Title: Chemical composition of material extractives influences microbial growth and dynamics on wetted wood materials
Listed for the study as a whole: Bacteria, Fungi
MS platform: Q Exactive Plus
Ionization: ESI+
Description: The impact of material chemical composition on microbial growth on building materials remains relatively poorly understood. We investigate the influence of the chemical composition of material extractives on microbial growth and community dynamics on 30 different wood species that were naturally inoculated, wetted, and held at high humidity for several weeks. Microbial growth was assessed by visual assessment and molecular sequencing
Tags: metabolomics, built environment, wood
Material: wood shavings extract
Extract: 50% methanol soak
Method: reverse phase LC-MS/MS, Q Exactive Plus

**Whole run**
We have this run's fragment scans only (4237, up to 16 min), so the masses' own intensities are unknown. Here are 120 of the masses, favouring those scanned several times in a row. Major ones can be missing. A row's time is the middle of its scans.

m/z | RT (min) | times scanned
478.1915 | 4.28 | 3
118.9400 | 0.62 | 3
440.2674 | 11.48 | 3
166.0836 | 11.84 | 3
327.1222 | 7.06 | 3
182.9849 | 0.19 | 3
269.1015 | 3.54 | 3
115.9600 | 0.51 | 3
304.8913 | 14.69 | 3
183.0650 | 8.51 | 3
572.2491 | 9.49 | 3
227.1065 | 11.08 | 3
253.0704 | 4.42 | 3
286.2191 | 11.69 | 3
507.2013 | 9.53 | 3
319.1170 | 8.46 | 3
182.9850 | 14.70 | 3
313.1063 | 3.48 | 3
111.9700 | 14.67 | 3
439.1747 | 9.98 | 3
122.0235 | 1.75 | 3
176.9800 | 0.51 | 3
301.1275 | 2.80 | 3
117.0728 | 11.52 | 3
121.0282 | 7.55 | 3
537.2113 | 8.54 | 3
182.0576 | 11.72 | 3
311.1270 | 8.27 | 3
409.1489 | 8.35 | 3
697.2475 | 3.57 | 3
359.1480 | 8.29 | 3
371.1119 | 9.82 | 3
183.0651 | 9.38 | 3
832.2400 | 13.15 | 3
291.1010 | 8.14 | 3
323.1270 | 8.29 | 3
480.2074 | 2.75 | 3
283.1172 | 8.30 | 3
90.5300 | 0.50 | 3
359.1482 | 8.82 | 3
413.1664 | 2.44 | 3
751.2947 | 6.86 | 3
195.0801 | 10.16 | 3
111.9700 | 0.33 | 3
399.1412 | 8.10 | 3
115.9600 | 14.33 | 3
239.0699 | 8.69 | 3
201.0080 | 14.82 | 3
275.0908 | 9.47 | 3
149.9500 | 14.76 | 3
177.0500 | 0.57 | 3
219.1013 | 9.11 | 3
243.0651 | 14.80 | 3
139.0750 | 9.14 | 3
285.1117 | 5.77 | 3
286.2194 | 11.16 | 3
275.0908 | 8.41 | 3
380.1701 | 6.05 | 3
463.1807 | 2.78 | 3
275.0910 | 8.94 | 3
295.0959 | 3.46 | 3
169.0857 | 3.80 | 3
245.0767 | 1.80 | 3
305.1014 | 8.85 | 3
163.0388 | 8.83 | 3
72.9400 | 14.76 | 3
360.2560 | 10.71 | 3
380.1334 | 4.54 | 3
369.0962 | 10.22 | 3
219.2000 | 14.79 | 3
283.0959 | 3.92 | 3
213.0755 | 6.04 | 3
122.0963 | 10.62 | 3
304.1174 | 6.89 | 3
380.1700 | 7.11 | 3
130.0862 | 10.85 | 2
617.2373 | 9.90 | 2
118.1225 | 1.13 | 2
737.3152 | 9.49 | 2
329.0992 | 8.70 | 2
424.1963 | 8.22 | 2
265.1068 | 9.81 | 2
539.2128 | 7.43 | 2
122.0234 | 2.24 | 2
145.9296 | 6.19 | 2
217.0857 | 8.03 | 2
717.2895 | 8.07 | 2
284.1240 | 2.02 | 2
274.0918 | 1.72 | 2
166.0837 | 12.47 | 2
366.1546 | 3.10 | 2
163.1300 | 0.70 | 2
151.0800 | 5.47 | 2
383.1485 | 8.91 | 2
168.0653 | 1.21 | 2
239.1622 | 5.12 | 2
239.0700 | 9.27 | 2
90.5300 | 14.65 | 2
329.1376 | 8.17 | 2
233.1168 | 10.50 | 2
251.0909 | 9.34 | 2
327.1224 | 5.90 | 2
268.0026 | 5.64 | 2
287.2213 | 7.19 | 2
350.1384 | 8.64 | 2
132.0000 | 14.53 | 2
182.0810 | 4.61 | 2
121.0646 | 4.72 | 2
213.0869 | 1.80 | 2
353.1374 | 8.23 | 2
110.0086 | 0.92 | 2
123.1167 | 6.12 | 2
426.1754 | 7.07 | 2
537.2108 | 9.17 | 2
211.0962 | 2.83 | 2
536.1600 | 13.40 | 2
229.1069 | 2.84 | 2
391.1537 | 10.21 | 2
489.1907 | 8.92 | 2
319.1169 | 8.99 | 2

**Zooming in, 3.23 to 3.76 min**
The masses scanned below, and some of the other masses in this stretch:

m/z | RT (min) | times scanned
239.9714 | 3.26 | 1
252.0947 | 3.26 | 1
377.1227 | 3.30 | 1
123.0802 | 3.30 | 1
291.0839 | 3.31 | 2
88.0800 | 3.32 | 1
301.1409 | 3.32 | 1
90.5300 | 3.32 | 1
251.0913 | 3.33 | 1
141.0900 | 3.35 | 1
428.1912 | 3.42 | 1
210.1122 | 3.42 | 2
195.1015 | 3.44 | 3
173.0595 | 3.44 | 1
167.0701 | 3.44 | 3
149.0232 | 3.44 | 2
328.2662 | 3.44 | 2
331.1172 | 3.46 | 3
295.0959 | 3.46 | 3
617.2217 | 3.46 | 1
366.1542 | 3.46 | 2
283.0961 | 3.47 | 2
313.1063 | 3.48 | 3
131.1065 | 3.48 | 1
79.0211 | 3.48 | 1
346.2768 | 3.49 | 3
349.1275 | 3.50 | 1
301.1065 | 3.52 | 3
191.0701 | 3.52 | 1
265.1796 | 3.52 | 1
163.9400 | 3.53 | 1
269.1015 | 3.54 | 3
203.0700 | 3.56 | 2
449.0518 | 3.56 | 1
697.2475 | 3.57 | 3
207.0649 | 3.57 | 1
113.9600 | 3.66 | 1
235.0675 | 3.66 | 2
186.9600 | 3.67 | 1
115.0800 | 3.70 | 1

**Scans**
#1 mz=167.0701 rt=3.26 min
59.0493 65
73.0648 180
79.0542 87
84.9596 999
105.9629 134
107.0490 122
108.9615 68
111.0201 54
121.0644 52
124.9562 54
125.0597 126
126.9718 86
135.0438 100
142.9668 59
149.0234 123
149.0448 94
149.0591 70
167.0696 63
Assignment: C9H11O3+; most likely C9H10O3 as [M+H]+. No structure assigned. Much of the strong signal is not assigned to this ion.

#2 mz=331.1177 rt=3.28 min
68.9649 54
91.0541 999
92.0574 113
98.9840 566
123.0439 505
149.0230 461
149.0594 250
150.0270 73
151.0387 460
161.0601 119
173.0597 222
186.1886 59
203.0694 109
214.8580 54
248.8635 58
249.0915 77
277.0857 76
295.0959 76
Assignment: C18H19O6+; most likely C18H18O6 as [M+H]+. No structure assigned.
Peaks:
  91.0541 = C7H7+
  123.0439 = C7H7O2+
  149.0230 = C8H5O3+
  149.0594 = C9H9O2+
  151.0387 = C8H7O3+
  161.0601 = C10H9O2+
  173.0597 = C11H9O2+
  203.0694 = C12H11O3+
  249.0915 = C17H13O2+
  277.0857 = C18H13O3+ (loss of 3 H2O)
  295.0959 = C18H15O4+ (loss of 2 H2O)

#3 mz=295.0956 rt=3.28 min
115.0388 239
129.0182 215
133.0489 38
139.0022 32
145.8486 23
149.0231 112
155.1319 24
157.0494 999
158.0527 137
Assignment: The ion is C18H15O4+. This scan alone may not settle the call.
Peaks:
  115.0388 = C5H7O3+
  129.0182 = C5H5O4+
  149.0231 = C8H5O3+
  157.0494 = C7H9O4+

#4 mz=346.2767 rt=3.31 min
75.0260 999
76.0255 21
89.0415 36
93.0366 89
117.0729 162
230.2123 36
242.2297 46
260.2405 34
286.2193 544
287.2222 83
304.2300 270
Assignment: Precursor loses C3H6 to 304.2300. Ranked ion formulas (unconfirmed): C19H40NO2S+ 0.22. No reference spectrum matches.

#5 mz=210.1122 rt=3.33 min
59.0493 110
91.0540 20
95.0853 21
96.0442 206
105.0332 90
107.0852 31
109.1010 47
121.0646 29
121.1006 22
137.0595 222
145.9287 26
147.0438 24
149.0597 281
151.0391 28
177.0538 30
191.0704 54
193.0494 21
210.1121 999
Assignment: C11H16NO3+; most likely C11H15NO3 as [M+H]+. No structure assigned.
Peaks:
  59.0493 = C3H7O+
  91.0540 = C7H7+
  95.0853 = C7H11+
  96.0442 = C5H6NO+
  105.0332 = C7H5O+
  107.0852 = C8H11+
  109.1010 = C8H13+
  121.0646 = C8H9O+ (loss of C3H7NO2)
  121.1006 = C9H13+ (loss of C2H3NO3)
  137.0595 = C8H9O2+ (loss of C3H7NO)
  147.0438 = C9H7O2+
  149.0597 = C9H9O2+ (loss of C2H7NO)
  151.0391 = C8H7O3+ (loss of C3H9N)
  210.1121 = precursor

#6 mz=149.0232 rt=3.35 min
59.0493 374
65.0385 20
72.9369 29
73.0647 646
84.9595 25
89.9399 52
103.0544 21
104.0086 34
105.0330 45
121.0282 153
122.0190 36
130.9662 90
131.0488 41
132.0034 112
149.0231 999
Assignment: Tentative composition C8H5O3+. This scan alone may not settle the call.

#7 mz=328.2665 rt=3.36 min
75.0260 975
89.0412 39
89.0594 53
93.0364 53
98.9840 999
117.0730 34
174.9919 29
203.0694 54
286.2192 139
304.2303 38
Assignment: Precursor loses C3H6 to 286.2192. By mass alone: 89.0594 C4H9O2+. Formula: undetermined. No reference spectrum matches.

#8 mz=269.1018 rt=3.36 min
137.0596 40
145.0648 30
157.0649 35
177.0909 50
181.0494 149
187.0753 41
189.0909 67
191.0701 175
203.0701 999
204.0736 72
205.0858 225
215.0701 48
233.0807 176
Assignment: C13H17O6+; most likely C13H16O6 as [M+H]+. No structure assigned.
Peaks:
  177.0909 = C11H13O2+ (loss of C2H4O4)
  181.0494 = C9H9O4+ (loss of C4H8O2)
  187.0753 = C12H11O2+
  189.0909 = C12H13O2+ (loss of CH4O4)
  191.0701 = C11H11O3+ (loss of C2H6O3)
  203.0701 = C12H11O3+
  205.0858 = C12H13O3+ (loss of CH2O2 + H2O)
  215.0701 = C13H11O3+ (loss of 3 H2O)
  233.0807 = C13H13O4+ (loss of 2 H2O)

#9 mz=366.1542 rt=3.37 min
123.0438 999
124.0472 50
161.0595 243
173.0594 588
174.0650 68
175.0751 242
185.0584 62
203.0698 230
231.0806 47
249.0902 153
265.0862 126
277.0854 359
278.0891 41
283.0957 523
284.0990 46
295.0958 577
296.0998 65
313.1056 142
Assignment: [M+NH4]+ of C18H20O7; a weak lead is 3,3'-bisdemethyltanegool, OCC1C(c2ccc(O)c(O)c2)OCC1C(O)c1ccc(O)c(O)c1 or something close to it.
Candidates for C18H20O7 [M+NH4]+, with the chance of each:
  3,3'-bisdemethyltanegool, OCC1C(c2ccc(O)c(O)c2)OCC1C(O)c1ccc(O)c(O)c1 (29%)
  something else (71%)
Peaks:
  123.0438 = C7H7O2+
  161.0595 = C10H9O2+
  173.0594 = C11H9O2+
  175.0751 = C11H11O2+
  185.0584 = C12H9O2+
  203.0698 = C12H11O3+
  231.0806 = C17H11O+
  249.0902 = C17H13O2+
  265.0862 = C17H13O3+
  277.0854 = C18H13O3+
  283.0957 = C17H15O4+
  295.0958 = C18H15O4+
  313.1056 = C18H17O5+ (loss of 2 H2O + NH3)

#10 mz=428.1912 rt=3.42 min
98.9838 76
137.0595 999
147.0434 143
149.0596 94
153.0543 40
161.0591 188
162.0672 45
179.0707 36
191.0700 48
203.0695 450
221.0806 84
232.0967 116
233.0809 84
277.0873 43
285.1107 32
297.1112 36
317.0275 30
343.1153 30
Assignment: C20H30NO9+; most likely C20H26O9 as [M+NH4]+. No structure assigned.
Candidates for C20H26O9 [M+NH4]+, with the chance of each:
  COc1cc(C(O)C(CO)Oc2ccc(C(O)C(O)CO)cc2OC)ccc1O (49%)
  something else (51%)
Peaks:
  137.0595 = C8H9O2+
  147.0434 = C9H7O2+
  149.0596 = C9H9O2+
  161.0591 = C10H9O2+
  191.0700 = C11H11O3+
  203.0695 = C12H11O3+
  221.0806 = C12H13O4+
  232.0967 = C13H14NO3+
  233.0809 = C13H13O4+

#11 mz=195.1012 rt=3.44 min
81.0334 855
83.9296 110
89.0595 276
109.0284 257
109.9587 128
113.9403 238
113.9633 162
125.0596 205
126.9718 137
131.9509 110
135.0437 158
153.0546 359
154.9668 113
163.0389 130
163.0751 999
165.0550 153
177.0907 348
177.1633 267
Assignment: C11H15O3+; most likely C11H14O3 as [M+H]+. No structure assigned.
Peaks:
  81.0334 = C5H5O+
  109.0284 = C6H5O2+ (loss of C5H10O)
  125.0596 = C7H9O2+ (loss of C4H6O)
  135.0437 = C8H7O2+ (loss of C3H8O)
  153.0546 = C8H9O3+ (loss of C3H6)
  163.0751 = C10H11O2+ (loss of CH4O)
  165.0550 = C9H9O3+ (loss of C2H6)
  177.0907 = C11H13O2+ (loss of H2O)

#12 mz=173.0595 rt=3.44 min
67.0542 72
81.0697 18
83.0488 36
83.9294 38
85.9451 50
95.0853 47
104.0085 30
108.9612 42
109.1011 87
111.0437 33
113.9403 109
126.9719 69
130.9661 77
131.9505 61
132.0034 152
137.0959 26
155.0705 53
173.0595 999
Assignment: The ion is C11H9O2+. May be an in-source fragment.

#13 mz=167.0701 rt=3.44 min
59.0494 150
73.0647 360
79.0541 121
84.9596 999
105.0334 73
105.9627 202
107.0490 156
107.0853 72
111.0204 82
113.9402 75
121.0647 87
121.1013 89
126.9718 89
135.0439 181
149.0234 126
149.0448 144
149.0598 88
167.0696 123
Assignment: C9H11O3+; most likely C9H10O3 as [M+H]+. No structure assigned. Much of the strong signal is not assigned to this ion.

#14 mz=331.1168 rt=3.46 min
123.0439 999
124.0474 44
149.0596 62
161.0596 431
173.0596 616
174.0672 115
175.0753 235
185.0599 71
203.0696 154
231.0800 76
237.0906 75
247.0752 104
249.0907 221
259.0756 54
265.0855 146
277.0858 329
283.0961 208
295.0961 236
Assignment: C18H19O6+; most likely C18H18O6 as [M+H]+. No structure assigned.
Candidates for C18H18O6 [M+H]+, with the chance of each:
  sesamin dicatechol, Oc1ccc(C2OCC3C(c4ccc(O)c(O)c4)OCC23)cc1O (11%)
  something else (89%)
Peaks:
  123.0439 = C7H7O2+
  149.0596 = C9H9O2+
  161.0596 = C10H9O2+
  173.0596 = C11H9O2+
  175.0753 = C11H11O2+
  185.0599 = C12H9O2+
  203.0696 = C12H11O3+
  231.0800 = C17H11O+
  237.0906 = C16H13O2+ (loss of C2H6O4)
  247.0752 = C17H11O2+
  249.0907 = C17H13O2+
  259.0756 = C18H11O2+
  265.0855 = C17H13O3+
  277.0858 = C18H13O3+ (loss of 3 H2O)
  283.0961 = C17H15O4+ (loss of CH4O2)
  295.0961 = C18H15O4+ (loss of 2 H2O)

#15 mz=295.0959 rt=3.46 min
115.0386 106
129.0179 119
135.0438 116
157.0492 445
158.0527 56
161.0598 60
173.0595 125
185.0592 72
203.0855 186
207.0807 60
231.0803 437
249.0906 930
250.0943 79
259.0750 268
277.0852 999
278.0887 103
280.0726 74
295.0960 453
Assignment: The ion is C18H15O4+.
Peaks:
  115.0386 = C5H7O3+
  129.0179 = C5H5O4+
  135.0438 = C8H7O2+
  157.0492 = C7H9O4+
  161.0598 = C10H9O2+
  173.0595 = C11H9O2+
  185.0592 = C12H9O2+
  203.0855 = C16H11+ (loss of C2H4O4)
  207.0807 = C15H11O+ (loss of C3H4O3)
  231.0803 = C17H11O+ (loss of CH2O2 + H2O)
  249.0906 = C17H13O2+ (loss of CH2O2)
  259.0750 = C18H11O2+ (loss of 2 H2O)
  277.0852 = C18H13O3+ (loss of H2O)
  295.0960 = precursor

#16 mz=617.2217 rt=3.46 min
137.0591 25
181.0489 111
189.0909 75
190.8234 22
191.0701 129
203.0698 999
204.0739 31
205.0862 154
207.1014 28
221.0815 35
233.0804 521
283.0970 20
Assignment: Tentative composition C31H37O13+.
Peaks:
  181.0489 = C9H9O4+
  189.0909 = C12H13O2+
  191.0701 = C11H11O3+
  203.0698 = C12H11O3+
  205.0862 = C12H13O3+
  233.0804 = C13H13O4+

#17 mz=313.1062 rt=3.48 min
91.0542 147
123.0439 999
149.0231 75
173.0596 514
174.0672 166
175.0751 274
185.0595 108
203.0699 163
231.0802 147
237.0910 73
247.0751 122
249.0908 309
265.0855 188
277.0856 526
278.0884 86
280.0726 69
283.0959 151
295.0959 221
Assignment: Elutes with scan 9, and together they fit one molecule, C18H20O7, as [M+NH4]+ there and [M+H-2H2O]+ here. That would make the ion C18H17O5+.
Peaks:
  91.0542 = C7H7+
  123.0439 = C7H7O2+
  149.0231 = C8H5O3+
  173.0596 = C11H9O2+
  175.0751 = C11H11O2+
  185.0595 = C12H9O2+
  203.0699 = C12H11O3+
  231.0802 = C17H11O+
  237.0910 = C16H13O2+ (loss of C2H4O3)
  247.0751 = C17H11O2+
  249.0908 = C17H13O2+ (loss of CH2O2 + H2O)
  265.0855 = C17H13O3+ (loss of CH4O2)
  277.0856 = C18H13O3+ (loss of 2 H2O)
  283.0959 = C17H15O4+ (loss of CH2O)
  295.0959 = C18H15O4+ (loss of H2O)

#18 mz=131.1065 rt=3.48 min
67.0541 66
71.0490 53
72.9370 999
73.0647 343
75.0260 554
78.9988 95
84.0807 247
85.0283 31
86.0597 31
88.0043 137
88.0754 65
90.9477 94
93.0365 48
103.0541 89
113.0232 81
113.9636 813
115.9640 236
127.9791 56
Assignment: By mass alone: 88.0754 C4H10NO+, 84.0807 C5H10N+. Formula: undetermined. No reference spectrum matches.

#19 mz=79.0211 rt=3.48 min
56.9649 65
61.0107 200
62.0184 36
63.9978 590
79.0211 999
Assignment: Likely Dimethyl sulfoxide, C[S+](C)[O-] or a close isomer (C2H6OS, [M+H]+).
Candidates for C2H6OS [M+H]+, with the chance of each:
  Dimethyl sulfoxide, C[S+](C)[O-] (45%)
  something else (55%)
Peaks:
  61.0107 = C2H5S+ (loss of H2O)
  79.0211 = precursor

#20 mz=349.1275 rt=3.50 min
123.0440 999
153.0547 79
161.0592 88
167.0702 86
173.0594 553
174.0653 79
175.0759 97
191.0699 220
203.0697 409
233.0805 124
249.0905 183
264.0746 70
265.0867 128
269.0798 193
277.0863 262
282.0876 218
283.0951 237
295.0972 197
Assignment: Appears at about the same time as scan 9, and together they fit one molecule, C18H20O7, as [M+NH4]+ there and [M+H]+ here. So this ion is probably C18H21O7+.
Peaks:
  123.0440 = C7H7O2+
  153.0547 = C8H9O3+
  161.0592 = C10H9O2+
  167.0702 = C9H11O3+
  173.0594 = C11H9O2+
  175.0759 = C11H11O2+
  191.0699 = C11H11O3+
  203.0697 = C12H11O3+
  233.0805 = C13H13O4+
  249.0905 = C17H13O2+
  265.0867 = C17H13O3+
  269.0798 = C16H13O4+
  277.0863 = C18H13O3+
  283.0951 = C17H15O4+
  295.0972 = C18H15O4+ (loss of 3 H2O)

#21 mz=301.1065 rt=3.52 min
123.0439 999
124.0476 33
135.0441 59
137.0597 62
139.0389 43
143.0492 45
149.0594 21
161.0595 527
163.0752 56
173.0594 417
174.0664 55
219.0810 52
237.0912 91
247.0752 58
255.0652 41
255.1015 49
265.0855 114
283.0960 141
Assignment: The ion is C17H17O5+.
Peaks:
  123.0439 = C7H7O2+
  135.0441 = C8H7O2+
  137.0597 = C8H9O2+
  139.0389 = C7H7O3+
  143.0492 = C10H7O+
  161.0595 = C10H9O2+
  163.0752 = C10H11O2+
  173.0594 = C11H9O2+
  219.0810 = C16H11O+
  237.0912 = C16H13O2+ (loss of CH2O2 + H2O)
  247.0752 = C17H11O2+ (loss of 3 H2O)
  255.0652 = C15H11O4+ (loss of C2H6O)
  255.1015 = C16H15O3+ (loss of CH2O2)
  265.0855 = C17H13O3+ (loss of 2 H2O)
  283.0960 = C17H15O4+ (loss of H2O)

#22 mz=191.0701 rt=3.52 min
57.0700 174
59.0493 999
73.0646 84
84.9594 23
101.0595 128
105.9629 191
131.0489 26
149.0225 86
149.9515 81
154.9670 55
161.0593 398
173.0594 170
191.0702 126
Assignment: The ion is C11H11O3+.
Peaks:
  59.0493 = C3H7O+
  149.0225 = C8H5O3+ (loss of C3H6)
  161.0593 = C10H9O2+ (loss of CH2O)
  173.0594 = C11H9O2+ (loss of H2O)
  191.0702 = precursor

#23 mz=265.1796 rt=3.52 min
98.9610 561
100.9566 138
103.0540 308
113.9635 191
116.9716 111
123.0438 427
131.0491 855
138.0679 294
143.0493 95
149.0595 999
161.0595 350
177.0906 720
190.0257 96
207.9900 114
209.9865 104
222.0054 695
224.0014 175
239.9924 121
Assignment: C16H25O3+; most likely C16H24O3 as [M+H]+. No structure assigned.
Peaks:
  103.0540 = C8H7+
  123.0438 = C7H7O2+
  131.0491 = C9H7O+
  143.0493 = C10H7O+
  149.0595 = C9H9O2+
  177.0906 = C11H13O2+ (loss of C5H12O)

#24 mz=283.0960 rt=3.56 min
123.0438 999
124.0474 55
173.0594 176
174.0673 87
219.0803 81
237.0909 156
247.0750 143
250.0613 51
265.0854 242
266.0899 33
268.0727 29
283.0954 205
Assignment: The ion is C17H15O4+. May be an in-source fragment.
Peaks:
  123.0438 = C7H7O2+
  173.0594 = C11H9O2+
  219.0803 = C16H11O+ (loss of CH2O2 + H2O)
  237.0909 = C16H13O2+ (loss of CH2O2)
  247.0750 = C17H11O2+ (loss of 2 H2O)
  265.0854 = C17H13O3+ (loss of H2O)
  283.0954 = precursor

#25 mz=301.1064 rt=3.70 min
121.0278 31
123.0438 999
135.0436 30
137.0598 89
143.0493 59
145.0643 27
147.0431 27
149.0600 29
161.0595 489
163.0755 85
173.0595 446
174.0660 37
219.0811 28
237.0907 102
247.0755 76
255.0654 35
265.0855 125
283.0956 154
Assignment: The ion is C17H17O5+.
Peaks:
  123.0438 = C7H7O2+
  137.0598 = C8H9O2+
  143.0493 = C10H7O+
  161.0595 = C10H9O2+
  163.0755 = C10H11O2+
  173.0595 = C11H9O2+
  237.0907 = C16H13O2+ (loss of CH2O2 + H2O)
  247.0755 = C17H11O2+ (loss of 3 H2O)
  265.0855 = C17H13O3+ (loss of 2 H2O)
  283.0956 = C17H15O4+ (loss of H2O)

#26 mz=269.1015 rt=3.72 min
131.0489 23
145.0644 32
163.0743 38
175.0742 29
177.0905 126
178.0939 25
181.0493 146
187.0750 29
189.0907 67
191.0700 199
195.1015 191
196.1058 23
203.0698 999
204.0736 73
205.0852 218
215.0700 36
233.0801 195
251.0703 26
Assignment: C13H17O6+; most likely C13H16O6 as [M+H]+. No structure assigned.
Peaks:
  177.0905 = C11H13O2+ (loss of C2H4O4)
  181.0493 = C9H9O4+ (loss of C4H8O2)
  189.0907 = C12H13O2+ (loss of CH4O4)
  191.0700 = C11H11O3+ (loss of C2H6O3)
  195.1015 = C11H15O3+ (loss of C2H2O3)
  203.0698 = C12H11O3+
  205.0852 = C12H13O3+ (loss of CH2O2 + H2O)
  233.0801 = C13H13O4+ (loss of 2 H2O)

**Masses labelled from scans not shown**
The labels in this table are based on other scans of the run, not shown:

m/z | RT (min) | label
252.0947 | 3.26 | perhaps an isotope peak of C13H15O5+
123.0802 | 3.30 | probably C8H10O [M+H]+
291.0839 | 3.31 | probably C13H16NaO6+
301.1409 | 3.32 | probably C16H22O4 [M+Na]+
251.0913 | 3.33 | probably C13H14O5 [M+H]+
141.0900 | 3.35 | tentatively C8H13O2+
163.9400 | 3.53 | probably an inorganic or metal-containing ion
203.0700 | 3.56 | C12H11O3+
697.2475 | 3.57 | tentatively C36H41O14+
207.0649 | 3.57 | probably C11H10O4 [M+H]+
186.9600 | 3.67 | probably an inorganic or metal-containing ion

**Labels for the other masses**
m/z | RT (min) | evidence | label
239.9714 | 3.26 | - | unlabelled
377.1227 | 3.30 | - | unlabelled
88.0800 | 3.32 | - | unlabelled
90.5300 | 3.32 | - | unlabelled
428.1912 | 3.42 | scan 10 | probably C20H26O9 [M+NH4]+
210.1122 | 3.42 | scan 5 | probably C11H15NO3 [M+H]+
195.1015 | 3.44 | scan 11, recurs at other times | probably C11H14O3 [M+H]+ (perhaps background, or a peak's tail)
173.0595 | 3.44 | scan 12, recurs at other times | probably C11H9O2+ (perhaps background, or a peak's tail)
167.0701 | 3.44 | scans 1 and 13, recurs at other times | probably C9H10O3 [M+H]+ (the spectrum may be mixed) (perhaps background, or a peak's tail)
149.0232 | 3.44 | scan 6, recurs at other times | tentatively C8H5O3+ (perhaps background, or a peak's tail)
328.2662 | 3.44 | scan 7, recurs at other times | unlabelled (perhaps background, or a peak's tail)
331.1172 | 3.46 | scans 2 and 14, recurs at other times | probably C18H18O6 [M+H]+ (perhaps background, or a peak's tail)
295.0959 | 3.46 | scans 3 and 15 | probably C18H15O4+
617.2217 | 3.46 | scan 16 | tentatively C31H37O13+
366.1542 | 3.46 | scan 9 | tentatively 3,3'-bisdemethyltanegool or an isomer, C18H20O7 [M+NH4]+
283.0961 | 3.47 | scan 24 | C17H15O4+
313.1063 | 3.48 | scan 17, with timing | probably [M+H-2H2O]+ of the molecule that gives 366.1542 (tentatively 3,3'-bisdemethyltanegool or an isomer)
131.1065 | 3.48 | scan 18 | unlabelled
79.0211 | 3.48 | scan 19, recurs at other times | likely Dimethyl sulfoxide or an isomer, C2H6OS [M+H]+, usually a lab contaminant (perhaps background, or a peak's tail)
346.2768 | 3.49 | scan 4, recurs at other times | unlabelled (perhaps background, or a peak's tail)
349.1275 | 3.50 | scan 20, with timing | probably [M+H]+ of the molecule that gives 366.1542 (tentatively 3,3'-bisdemethyltanegool or an isomer)
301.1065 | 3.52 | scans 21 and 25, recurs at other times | C17H17O5+ (perhaps background, or a peak's tail)
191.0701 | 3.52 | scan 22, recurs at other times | C11H11O3+ (perhaps background, or a peak's tail)
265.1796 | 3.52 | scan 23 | probably C16H24O3 [M+H]+
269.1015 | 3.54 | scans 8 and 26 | probably C13H16O6 [M+H]+
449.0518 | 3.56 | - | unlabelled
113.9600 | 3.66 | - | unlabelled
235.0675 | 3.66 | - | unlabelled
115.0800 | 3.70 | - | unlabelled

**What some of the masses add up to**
- At 3.46 min, 3 masses probably come from one molecule, tentatively 3,3'-bisdemethyltanegool or an isomer (C18H20O7): 366.1542 [M+NH4]+, 349.1275 [M+H]+ and 313.1063 [M+H-2H2O]+.